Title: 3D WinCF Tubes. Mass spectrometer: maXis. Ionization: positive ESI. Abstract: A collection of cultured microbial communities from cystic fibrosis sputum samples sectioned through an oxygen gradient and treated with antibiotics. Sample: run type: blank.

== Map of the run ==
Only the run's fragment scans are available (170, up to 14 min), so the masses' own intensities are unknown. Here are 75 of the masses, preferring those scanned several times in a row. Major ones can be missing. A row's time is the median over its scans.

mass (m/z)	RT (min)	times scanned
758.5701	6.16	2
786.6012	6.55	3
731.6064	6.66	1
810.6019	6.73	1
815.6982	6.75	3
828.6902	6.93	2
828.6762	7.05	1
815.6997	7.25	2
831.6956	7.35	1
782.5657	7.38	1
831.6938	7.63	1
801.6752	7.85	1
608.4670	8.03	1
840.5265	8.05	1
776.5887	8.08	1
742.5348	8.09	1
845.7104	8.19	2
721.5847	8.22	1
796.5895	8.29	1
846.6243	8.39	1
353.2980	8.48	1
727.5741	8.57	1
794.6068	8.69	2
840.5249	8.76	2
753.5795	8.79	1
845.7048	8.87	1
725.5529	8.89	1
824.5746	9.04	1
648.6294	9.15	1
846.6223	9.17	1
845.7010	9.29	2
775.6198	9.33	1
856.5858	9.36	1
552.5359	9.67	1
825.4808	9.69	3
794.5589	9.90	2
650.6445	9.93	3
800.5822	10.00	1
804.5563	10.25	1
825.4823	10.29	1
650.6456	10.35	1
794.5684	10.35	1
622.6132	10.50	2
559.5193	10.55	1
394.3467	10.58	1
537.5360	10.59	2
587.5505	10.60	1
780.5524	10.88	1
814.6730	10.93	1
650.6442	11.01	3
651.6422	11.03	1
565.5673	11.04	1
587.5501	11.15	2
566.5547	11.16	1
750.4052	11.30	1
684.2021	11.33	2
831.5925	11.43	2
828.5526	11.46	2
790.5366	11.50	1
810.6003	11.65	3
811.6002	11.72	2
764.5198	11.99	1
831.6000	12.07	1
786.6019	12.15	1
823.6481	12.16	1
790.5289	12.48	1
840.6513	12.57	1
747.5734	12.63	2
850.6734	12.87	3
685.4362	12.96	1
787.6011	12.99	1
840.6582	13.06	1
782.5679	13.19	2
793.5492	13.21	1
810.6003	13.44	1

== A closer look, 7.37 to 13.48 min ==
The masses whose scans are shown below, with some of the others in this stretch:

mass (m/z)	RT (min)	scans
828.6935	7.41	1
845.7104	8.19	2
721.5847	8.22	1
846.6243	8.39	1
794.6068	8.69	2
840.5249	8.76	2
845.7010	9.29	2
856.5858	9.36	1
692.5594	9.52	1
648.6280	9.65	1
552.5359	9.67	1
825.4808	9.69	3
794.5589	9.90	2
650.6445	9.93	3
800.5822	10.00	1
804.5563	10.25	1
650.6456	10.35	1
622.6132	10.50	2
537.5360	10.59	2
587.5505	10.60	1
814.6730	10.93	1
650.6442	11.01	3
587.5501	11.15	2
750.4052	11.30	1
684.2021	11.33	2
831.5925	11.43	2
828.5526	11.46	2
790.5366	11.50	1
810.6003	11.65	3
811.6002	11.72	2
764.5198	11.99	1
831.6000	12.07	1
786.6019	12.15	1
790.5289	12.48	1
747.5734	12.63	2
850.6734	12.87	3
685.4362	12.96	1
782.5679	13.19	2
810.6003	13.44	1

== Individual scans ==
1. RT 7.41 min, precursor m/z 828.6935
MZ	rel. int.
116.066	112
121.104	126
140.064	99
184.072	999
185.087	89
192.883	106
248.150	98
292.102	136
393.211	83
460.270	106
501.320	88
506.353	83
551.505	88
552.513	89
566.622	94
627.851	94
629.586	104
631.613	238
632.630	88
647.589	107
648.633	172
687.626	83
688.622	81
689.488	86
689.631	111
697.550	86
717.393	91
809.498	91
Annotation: Mass differences fit C6H12O6 to 648.633. A weak lead: SM 42:3;O2, C47H91N2O6P, [M+NH4]+. (p = 0.57)

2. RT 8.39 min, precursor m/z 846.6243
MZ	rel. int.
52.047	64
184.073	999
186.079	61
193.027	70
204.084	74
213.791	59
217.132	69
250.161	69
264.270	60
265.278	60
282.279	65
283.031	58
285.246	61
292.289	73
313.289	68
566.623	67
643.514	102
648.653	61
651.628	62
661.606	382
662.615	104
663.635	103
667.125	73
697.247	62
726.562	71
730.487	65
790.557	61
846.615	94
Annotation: phosphatidylserine; PS 40:1; C46H88NO10P; [M+H]+.

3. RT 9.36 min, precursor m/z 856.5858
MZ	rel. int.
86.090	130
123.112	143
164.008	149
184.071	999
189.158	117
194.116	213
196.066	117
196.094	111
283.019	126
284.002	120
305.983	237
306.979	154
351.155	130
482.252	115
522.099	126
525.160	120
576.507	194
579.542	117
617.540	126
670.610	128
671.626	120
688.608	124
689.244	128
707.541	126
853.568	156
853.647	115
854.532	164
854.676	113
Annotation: phosphatidylcholine; PC 42:9; C50H82NO8P; [M+H]+. Only the total of carbons and double bonds is known.

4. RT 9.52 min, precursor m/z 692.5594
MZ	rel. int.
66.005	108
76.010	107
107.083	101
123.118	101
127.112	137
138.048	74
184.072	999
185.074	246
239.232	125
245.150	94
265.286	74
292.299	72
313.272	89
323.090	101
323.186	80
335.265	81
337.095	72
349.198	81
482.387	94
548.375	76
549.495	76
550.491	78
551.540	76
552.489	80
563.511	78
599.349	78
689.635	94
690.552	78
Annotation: Best ion formula, uncertain: C38H79NO7P+. (p = 0.74) Class: Glycerophospholipids.

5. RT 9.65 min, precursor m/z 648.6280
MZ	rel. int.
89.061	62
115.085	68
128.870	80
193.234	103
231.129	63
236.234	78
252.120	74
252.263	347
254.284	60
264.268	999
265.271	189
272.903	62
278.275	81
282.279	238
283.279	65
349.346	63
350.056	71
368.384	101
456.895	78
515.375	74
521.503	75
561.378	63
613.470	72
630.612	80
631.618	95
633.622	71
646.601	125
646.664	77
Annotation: The fragments point to ceramide: Cer 18:1;O2/24:1, C42H81NO3, [M+H]+.

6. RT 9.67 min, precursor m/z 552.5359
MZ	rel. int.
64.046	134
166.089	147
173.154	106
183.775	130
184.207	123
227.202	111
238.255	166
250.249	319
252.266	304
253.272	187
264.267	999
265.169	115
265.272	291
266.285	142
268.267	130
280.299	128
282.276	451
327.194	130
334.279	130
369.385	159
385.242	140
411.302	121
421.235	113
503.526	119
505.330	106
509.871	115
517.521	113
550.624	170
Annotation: Lipid: Cer 35:1;O2 (C35H69NO3, [M+H]+).

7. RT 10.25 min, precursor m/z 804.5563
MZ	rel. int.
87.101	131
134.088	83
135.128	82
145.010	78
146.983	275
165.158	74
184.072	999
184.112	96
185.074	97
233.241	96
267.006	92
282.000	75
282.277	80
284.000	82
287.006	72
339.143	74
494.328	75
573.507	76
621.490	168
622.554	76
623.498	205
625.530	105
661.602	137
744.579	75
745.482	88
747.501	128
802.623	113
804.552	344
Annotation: Likely the lipid PC 38:7 (C46H78NO8P, [M+H]+). (p = 0.81)

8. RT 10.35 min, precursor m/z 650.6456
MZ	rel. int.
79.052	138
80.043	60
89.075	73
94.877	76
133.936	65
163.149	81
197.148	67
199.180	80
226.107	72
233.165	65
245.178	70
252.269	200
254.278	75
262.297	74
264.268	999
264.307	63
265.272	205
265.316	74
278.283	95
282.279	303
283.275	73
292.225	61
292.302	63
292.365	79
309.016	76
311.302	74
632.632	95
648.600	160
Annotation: The fragments point to ceramide: Cer 18:1;O2/24:0, C42H83NO3, [M+H]+.

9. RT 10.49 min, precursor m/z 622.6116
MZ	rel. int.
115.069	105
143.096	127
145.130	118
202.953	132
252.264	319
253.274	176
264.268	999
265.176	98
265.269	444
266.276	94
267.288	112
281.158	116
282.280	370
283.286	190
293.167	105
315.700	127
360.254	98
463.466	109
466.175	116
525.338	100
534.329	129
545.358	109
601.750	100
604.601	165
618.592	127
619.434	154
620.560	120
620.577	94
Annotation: [M+H]+ of Cer 18:1;O2/22:0, C40H79NO3 (rule-based lipid annotation).

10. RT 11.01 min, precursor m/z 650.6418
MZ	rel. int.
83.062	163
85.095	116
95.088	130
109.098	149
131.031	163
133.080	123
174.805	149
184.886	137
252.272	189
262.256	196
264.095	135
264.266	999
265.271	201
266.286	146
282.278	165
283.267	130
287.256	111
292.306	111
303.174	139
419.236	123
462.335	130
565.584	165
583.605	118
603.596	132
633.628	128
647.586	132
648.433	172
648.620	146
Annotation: Level 3: Cer 18:1;O2/24:0 | C42H83NO3 | [M+H]+.

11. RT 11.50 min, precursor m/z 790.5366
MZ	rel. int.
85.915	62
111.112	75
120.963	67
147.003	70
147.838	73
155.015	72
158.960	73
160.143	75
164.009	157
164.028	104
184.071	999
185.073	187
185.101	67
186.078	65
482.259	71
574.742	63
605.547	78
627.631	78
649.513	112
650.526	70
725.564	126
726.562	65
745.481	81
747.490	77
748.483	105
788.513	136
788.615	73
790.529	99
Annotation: Best ion formula, uncertain: C45H77NO8P+. (p = 0.81) Class: Glycerophospholipids.

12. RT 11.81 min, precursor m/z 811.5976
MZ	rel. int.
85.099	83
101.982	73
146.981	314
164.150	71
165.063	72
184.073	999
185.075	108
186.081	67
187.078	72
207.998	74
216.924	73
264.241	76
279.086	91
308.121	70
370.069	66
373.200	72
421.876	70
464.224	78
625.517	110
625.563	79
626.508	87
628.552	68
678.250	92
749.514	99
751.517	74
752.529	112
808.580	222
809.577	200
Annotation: C45H84N2O8P+; most likely C45H80NO8P as [M+NH4]+. No structure assigned. (p = 0.74)

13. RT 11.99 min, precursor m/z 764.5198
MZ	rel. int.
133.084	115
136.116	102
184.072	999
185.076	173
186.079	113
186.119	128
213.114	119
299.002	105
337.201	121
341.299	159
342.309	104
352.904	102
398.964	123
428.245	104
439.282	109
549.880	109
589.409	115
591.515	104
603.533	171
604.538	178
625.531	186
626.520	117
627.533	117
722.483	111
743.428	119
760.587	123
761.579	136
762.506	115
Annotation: Best ion formula, uncertain: C43H75NO8P+.

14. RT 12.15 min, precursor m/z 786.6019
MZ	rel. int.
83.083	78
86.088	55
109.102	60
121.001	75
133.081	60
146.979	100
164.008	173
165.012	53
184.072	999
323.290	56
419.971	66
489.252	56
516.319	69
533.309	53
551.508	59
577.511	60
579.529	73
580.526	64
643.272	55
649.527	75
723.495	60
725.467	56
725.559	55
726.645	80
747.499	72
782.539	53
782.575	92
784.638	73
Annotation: Composition C44H85NO8P+; not identified further. (p = 0.95) Class: Glycerophospholipids.

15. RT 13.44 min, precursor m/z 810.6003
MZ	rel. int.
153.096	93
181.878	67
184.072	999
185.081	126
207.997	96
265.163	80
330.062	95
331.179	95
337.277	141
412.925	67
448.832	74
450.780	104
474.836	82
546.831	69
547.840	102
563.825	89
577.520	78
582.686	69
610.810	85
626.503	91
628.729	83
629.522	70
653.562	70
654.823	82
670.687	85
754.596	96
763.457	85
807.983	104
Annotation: Lipid: PC 38:4 (C46H84NO8P, [M+H]+). Sum composition; the individual chains are not resolved.

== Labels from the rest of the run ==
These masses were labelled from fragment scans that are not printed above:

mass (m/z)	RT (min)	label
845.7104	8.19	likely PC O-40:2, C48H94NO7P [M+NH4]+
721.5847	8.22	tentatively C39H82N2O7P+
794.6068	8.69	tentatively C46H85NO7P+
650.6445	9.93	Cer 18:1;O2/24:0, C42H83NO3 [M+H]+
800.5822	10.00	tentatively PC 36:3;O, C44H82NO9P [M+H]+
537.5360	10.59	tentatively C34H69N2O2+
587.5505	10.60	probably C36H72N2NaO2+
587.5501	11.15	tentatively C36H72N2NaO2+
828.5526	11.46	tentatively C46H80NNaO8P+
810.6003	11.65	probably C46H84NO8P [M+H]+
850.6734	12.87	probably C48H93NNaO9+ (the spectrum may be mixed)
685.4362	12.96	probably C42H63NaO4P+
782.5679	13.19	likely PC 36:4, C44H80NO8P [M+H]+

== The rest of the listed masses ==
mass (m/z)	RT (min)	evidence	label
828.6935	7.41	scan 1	tentatively SM 42:3;O2, C47H91N2O6P [M+NH4]+
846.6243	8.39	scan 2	PS 40:1, C46H88NO10P [M+H]+
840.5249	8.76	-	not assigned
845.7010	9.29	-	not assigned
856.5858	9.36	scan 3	PC 42:9, C50H82NO8P [M+H]+
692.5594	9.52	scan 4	tentatively C38H79NO7P+
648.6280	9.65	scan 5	Cer 18:1;O2/24:1, C42H81NO3 [M+H]+
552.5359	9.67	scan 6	Cer 35:1;O2, C35H69NO3 [M+H]+
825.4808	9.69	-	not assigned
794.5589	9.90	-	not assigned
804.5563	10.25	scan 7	likely PC 38:7, C46H78NO8P [M+H]+
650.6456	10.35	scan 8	Cer 18:1;O2/24:0, C42H83NO3 [M+H]+
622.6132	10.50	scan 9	Cer 18:1;O2/22:0, C40H79NO3 [M+H]+
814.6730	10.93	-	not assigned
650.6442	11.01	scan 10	Cer 18:1;O2/24:0, C42H83NO3 [M+H]+
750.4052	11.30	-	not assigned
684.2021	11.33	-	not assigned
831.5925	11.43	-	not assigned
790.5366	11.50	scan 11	tentatively C45H77NO8P+
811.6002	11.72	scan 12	probably C45H80NO8P [M+NH4]+
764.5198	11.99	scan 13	tentatively C43H75NO8P+
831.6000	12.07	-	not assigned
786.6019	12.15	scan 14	C44H85NO8P+
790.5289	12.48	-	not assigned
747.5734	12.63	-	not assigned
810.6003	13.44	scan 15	PC 38:4, C46H84NO8P [M+H]+